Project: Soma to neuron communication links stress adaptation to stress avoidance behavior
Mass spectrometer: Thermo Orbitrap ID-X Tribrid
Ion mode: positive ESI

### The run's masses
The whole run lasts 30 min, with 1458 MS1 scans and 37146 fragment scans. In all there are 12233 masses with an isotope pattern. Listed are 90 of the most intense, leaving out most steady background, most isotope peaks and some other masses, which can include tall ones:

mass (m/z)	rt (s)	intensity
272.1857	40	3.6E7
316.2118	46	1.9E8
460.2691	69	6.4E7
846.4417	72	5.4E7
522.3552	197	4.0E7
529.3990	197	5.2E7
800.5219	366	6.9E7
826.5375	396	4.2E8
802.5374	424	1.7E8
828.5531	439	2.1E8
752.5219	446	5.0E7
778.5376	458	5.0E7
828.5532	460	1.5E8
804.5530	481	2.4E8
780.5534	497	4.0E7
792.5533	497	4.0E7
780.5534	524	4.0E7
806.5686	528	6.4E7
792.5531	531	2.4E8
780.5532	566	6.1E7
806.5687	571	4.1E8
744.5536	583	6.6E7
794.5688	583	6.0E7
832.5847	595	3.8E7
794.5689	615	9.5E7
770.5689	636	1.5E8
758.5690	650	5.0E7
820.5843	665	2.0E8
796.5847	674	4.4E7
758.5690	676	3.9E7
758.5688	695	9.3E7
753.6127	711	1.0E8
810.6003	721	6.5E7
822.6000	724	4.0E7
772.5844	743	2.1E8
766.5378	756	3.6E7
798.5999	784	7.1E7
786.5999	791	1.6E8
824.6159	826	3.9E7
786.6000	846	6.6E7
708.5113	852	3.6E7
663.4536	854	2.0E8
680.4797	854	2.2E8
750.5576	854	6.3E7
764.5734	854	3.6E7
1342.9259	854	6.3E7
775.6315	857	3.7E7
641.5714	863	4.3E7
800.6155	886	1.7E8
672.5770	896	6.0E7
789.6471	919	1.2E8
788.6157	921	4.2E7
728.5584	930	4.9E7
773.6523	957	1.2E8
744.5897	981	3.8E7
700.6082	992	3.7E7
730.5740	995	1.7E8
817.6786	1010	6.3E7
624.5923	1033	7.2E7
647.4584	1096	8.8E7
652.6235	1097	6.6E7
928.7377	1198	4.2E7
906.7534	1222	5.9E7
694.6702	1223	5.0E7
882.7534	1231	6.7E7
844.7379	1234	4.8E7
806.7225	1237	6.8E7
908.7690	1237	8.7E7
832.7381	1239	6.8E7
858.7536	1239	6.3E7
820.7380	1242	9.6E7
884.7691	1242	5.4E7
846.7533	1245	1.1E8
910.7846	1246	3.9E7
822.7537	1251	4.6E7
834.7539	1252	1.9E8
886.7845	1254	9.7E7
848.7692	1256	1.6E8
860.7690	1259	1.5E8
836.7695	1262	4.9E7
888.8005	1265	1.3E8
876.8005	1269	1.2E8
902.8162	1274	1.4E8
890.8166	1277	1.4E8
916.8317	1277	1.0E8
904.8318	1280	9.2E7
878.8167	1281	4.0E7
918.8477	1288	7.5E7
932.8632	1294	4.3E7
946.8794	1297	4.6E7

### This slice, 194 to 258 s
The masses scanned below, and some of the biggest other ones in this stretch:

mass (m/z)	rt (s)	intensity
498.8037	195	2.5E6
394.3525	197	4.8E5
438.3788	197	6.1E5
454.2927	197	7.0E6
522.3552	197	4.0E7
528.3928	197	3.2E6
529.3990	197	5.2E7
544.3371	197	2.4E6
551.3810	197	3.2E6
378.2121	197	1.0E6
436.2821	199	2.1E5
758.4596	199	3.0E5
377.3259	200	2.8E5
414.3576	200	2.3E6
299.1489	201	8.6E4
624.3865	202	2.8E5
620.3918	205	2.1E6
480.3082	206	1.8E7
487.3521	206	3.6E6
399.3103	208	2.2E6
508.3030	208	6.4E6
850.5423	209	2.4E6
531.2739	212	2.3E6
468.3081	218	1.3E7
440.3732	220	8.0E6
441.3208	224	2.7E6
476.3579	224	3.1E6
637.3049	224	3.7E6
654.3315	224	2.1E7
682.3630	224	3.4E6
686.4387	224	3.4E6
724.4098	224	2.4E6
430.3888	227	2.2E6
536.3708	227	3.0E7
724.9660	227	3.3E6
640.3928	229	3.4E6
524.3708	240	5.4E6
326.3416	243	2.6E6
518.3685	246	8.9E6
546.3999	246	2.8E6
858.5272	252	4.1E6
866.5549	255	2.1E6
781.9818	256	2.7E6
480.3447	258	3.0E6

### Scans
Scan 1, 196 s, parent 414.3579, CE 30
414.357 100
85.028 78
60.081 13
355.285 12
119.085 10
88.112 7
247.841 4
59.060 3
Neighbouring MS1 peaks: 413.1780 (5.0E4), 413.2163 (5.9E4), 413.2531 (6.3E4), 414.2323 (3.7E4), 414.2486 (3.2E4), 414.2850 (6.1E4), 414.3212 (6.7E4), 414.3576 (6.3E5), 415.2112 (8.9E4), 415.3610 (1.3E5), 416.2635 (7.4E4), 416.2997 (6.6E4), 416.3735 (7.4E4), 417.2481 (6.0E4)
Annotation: Level 3: CAR 17:0 | C24H47NO4 | [M+H]+. Branching and the place of the chain on the backbone are not determined.
Annotated peaks: 60.081 = C3H10N+ | 85.028 = C4H5O2+ | 88.112 = C5H14N+ | 119.085 = C9H11+ | 414.357 = C24H48NO4+ (precursor)

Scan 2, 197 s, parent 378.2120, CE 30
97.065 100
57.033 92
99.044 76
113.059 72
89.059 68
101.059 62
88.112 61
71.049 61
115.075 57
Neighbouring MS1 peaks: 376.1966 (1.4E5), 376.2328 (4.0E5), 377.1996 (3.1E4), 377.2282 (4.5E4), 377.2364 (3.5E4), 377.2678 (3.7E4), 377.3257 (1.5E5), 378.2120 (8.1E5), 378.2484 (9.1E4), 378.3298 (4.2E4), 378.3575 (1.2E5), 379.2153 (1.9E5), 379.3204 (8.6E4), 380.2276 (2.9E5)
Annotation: Composition C17H32NO8+; not identified further.
Annotated peaks: 57.033 = C3H5O+ | 71.049 = C4H7O+ | 89.059 = C4H9O2+ | 97.065 = C6H9O+ | 99.044 = C5H7O2+ | 101.059 = C5H9O2+ | 113.059 = C6H9O2+ | 115.075 = C6H11O2+

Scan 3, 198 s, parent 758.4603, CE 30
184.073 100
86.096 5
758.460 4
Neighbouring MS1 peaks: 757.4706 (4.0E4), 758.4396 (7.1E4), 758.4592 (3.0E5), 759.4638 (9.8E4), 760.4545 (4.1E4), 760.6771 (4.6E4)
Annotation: Tentative formulas, best first: C44H65NNaO8+ 0.23.

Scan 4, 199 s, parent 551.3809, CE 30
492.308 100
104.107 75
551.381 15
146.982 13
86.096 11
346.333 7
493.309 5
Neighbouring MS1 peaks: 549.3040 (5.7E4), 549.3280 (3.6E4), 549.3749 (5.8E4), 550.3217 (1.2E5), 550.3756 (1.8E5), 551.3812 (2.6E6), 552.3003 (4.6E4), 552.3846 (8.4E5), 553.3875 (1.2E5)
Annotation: Losses from the precursor: C3H9N to 492.308. Low-mass fragments fit 104.107 C5H14NO+, 86.096 C5H12N+.

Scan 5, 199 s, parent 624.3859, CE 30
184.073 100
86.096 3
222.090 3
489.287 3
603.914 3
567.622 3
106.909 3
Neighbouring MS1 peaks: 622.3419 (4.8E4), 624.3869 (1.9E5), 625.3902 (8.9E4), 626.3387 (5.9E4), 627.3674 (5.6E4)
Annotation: Probably PC 22:1;O2, C30H59NO10P, as [M]+.
Annotated peaks: 184.073 = C5H15NO4P+

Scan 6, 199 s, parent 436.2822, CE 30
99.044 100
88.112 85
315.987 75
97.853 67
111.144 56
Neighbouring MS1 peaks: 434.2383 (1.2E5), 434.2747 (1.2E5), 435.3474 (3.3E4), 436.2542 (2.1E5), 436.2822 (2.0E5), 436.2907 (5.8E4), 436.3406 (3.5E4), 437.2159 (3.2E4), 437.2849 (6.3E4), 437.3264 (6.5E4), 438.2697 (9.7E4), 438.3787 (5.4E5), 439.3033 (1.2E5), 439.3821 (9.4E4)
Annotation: Ion formula probably C21H43NO6P+. Another ion of the same compound would help confirm this. Much of the strong signal is not assigned to this ion. The spectrum may be mixed.

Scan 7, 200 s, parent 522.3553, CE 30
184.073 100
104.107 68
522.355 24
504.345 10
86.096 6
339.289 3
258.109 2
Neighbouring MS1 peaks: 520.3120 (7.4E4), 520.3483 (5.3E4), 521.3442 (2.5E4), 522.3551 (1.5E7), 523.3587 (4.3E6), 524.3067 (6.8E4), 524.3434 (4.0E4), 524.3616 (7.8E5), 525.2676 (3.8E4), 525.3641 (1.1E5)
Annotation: LPC 18:1, C26H52NO7P, [M+H]+; lysophosphatidylcholine by its class-specific fragments.
Annotated peaks: 86.096 = C5H12N+ | 104.107 = C5H14NO+ | 184.073 = C5H15NO4P+ | 504.345 = C26H51NO6P+ loss of H2O | 522.355 = C26H53NO7P+ (precursor)

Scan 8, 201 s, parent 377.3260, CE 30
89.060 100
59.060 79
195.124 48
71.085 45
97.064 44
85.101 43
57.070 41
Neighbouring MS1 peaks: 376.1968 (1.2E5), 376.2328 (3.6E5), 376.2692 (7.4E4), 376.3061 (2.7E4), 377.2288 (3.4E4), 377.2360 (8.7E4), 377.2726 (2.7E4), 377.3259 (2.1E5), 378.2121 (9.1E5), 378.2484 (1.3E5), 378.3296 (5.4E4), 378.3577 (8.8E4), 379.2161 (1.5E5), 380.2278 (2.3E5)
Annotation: C21H45O5+; most likely C21H44O5 as [M+H]+. No structure assigned. Class: Organooxygen compounds.
Possible structures for C21H44O5 [M+H]+ (probability): 2-[2-[2-(2-tridecoxyethoxy)ethoxy]ethoxy]ethanol, CCCCCCCCCCCCCOCCOCCOCCOCCO (0.48) | not listed (0.52)
Annotated peaks: 57.070 = C4H9+ | 71.085 = C5H11+ | 85.101 = C6H13+ | 97.064 = C6H9O+

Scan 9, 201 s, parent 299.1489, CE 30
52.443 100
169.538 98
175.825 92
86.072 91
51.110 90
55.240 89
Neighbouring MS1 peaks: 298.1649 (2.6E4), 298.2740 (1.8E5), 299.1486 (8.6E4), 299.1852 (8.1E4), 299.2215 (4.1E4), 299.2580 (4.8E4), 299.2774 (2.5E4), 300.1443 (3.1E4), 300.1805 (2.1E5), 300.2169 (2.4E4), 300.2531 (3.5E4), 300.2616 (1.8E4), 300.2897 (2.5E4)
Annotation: Ion formula probably C15H23O6+. Another ion of the same compound would help confirm this. Much of the strong signal is not assigned to this ion. The spectrum may be mixed.

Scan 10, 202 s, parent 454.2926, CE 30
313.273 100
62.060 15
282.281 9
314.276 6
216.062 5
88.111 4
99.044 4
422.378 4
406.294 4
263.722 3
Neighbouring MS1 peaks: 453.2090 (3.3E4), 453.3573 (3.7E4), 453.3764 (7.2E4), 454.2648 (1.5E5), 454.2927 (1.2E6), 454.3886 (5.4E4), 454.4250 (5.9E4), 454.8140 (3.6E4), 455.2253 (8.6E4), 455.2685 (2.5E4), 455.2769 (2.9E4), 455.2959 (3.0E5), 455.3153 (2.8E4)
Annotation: LPE 16:0, C21H44NO7P, [M+H]+; lysophosphatidylethanolamine by its class-specific fragments.
Annotated peaks: 62.060 = C2H8NO+ | 88.111 = C5H14N+ | 99.044 = C5H7O2+ | 216.062 = C5H15NO6P+ | 313.273 = C19H37O3+

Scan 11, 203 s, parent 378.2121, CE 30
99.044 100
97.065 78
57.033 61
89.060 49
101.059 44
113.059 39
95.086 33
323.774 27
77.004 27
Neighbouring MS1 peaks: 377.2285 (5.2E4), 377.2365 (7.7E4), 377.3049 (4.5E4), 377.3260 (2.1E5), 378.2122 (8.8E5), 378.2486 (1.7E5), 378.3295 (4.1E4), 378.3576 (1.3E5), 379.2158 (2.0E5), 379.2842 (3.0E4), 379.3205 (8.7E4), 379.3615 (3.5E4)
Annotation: C17H32NO8+; most likely C17H28O8 as [M+NH4]+. No structure assigned.
Possible structures for C17H28O8 [M+NH4]+ (probability): C(OCC(COCC1CO1)(COCC1CO1)COCC1CO1)C1CO1 (0.28) | CCC(=O)OCC(COC(=O)CC)(COC(=O)CC)COC(=O)CC (0.05) | not listed (0.67)
Annotated peaks: 57.033 = C3H5O+ | 89.060 = C4H9O2+ | 95.086 = C7H11+ | 97.065 = C6H9O+ | 99.044 = C5H7O2+ | 101.059 = C5H9O2+ | 113.059 = C6H9O2+

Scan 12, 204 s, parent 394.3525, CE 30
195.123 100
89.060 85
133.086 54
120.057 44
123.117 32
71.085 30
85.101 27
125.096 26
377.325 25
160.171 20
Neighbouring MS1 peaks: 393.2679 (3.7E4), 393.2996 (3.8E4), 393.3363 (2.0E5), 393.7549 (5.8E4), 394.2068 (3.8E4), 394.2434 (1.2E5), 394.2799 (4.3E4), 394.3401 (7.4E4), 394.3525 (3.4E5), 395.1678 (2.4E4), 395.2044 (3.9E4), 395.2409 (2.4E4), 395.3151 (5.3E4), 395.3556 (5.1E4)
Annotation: Comes out with scan 8, and together they fit one molecule, C21H44O5, as [M+H]+ there and [M+NH4]+ here. The ion is then C21H48NO5+.
Possible structures for C21H44O5 [M+NH4]+ (probability): 2-[2-[2-(2-tridecoxyethoxy)ethoxy]ethoxy]ethanol, CCCCCCCCCCCCCOCCOCCOCCOCCO (0.12) | 2-[2-[2-(2-tridecan-7-yloxyethoxy)ethoxy]ethoxy]ethanol, CCCCCCC(CCCCCC)OCCOCCOCCOCCO (0.06) | CCCCCCCCCCCC(C)OCCOCCOCCOCCO (in silico) (0.04) | not listed (0.78)
Annotated peaks: 71.085 = C5H11+ | 85.101 = C6H13+ | 123.117 = C9H15+ | 125.096 = C8H13O+ | 195.123 = C8H19O5+ | 377.325 = C21H45O5+ loss of NH3

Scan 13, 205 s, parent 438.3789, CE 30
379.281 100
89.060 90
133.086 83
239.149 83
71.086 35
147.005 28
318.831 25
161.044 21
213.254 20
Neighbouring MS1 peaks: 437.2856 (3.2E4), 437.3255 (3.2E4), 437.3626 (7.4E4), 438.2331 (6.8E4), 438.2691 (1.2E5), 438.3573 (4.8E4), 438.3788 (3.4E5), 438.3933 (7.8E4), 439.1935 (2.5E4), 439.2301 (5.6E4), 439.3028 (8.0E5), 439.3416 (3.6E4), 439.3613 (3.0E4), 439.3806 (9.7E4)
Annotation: C23H52NO6+; most likely C23H48O6 as [M+NH4]+. No structure assigned. Class: Organooxygen compounds. This scan alone may not settle the call.
Annotated peaks: 71.086 = C5H11+ | 239.149 = C10H23O6+

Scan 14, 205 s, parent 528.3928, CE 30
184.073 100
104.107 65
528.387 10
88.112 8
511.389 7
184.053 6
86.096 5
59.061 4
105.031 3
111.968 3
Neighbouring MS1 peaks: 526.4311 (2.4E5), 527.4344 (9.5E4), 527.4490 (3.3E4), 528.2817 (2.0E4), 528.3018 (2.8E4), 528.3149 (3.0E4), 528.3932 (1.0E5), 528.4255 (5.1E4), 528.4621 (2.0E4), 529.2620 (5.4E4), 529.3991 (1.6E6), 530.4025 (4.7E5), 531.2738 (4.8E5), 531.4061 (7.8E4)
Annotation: Low-mass fragments fit 104.107 C5H14NO+, 88.112 C5H14N+, 86.096 C5H12N+. The spectrum may be mixed.

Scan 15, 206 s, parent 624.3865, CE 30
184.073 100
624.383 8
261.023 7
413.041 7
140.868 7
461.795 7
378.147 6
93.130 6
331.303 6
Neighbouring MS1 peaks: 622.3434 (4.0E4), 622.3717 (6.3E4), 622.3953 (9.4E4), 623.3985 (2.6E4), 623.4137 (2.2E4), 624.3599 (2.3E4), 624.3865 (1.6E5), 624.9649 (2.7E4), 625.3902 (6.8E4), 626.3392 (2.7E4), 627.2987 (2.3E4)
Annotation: Ion formula probably C30H59NO10P+.
Annotated peaks: 184.073 = C5H15NO4P+ | 624.383 = C30H59NO10P+ (precursor)

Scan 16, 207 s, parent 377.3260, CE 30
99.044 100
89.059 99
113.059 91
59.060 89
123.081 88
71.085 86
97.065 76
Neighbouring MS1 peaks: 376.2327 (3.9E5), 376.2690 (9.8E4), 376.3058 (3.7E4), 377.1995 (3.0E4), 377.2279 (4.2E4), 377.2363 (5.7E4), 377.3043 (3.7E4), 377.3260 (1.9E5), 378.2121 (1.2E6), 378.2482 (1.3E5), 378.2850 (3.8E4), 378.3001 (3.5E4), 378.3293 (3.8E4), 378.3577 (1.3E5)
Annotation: C21H45O5+; most likely C21H44O5 as [M+H]+. No structure assigned. This scan alone may not settle the call.
Possible structures for C21H44O5 [M+H]+ (probability): 2-[2-[2-(2-tridecoxyethoxy)ethoxy]ethoxy]ethanol, CCCCCCCCCCCCCOCCOCCOCCOCCO (0.35) | not listed (0.65)
Annotated peaks: 71.085 = C5H11+ | 97.065 = C6H9O+ | 99.044 = C5H7O2+ | 113.059 = C6H9O2+ | 123.081 = C8H11O+

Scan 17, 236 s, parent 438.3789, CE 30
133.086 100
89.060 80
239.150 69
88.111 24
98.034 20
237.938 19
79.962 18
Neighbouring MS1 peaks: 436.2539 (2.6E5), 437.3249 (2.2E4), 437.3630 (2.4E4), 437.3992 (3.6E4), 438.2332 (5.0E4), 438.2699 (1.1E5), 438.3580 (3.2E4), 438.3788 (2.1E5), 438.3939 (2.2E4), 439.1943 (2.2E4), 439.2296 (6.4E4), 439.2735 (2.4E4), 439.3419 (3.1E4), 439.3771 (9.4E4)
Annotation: Composition C23H52NO6+; not identified further. Class: Organooxygen compounds.

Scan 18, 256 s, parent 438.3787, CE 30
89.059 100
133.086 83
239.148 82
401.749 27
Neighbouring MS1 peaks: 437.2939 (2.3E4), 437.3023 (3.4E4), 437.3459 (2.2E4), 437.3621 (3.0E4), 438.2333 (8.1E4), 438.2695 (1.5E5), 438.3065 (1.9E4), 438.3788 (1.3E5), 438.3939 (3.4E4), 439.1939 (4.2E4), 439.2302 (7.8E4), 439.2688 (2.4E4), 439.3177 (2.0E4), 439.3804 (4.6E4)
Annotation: Ion formula probably C23H52NO6+. Class: Organooxygen compounds. The spectrum may be mixed.
Annotated peaks: 239.148 = C10H23O6+

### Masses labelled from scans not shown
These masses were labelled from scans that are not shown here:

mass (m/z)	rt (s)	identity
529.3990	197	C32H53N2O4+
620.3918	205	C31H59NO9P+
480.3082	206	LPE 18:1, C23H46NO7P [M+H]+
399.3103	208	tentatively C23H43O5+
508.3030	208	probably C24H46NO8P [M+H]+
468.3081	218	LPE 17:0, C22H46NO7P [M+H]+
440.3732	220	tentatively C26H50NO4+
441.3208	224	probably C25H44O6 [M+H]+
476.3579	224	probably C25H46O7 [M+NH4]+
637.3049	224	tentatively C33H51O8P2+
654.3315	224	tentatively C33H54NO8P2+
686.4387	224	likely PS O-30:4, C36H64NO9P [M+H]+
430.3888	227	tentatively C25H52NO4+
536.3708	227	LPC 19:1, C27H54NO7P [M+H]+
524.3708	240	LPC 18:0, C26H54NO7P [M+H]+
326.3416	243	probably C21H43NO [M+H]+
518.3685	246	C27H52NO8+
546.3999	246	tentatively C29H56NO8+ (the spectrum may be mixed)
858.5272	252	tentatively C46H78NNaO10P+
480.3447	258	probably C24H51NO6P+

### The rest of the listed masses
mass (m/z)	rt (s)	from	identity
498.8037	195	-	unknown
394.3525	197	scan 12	probably C21H44O5 [M+NH4]+ (the spectrum may be mixed)
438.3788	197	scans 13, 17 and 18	probably C23H48O6 [M+NH4]+
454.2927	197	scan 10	LPE 16:0, C21H44NO7P [M+H]+
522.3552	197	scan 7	LPC 18:1, C26H52NO7P [M+H]+
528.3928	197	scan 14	unknown
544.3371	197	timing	probably [M+Na]+ of the molecule that gives 522.3552 (LPC 18:1)
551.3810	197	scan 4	unknown
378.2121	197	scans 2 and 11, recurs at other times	probably C17H28O8 [M+NH4]+ (perhaps background, or a peak's tail)
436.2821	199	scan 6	tentatively C21H43NO6P+ (the spectrum may be mixed)
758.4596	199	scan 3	unknown
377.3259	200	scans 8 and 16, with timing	probably [M+H]+ of the molecule that gives 394.3525 (C21H44O5)
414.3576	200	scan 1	CAR 17:0, C24H47NO4 [M+H]+
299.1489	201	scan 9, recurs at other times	tentatively C15H23O6+ (the spectrum may be mixed) (perhaps background, or a peak's tail)
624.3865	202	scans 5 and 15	likely PC 22:1;O2, C30H59NO10P [M]+
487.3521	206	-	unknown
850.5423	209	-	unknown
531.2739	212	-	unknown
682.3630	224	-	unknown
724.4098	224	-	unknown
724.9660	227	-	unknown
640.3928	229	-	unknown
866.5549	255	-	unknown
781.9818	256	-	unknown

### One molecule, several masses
- At 197 s, 2 masses probably come from one molecule, LPC 18:1 (C26H52NO7P): 522.3552 [M+H]+ and 544.3371 [M+Na]+.
- At 197 s, 2 masses probably come from one molecule, C21H44O5: 394.3525 [M+NH4]+ and 377.3259 [M+H]+.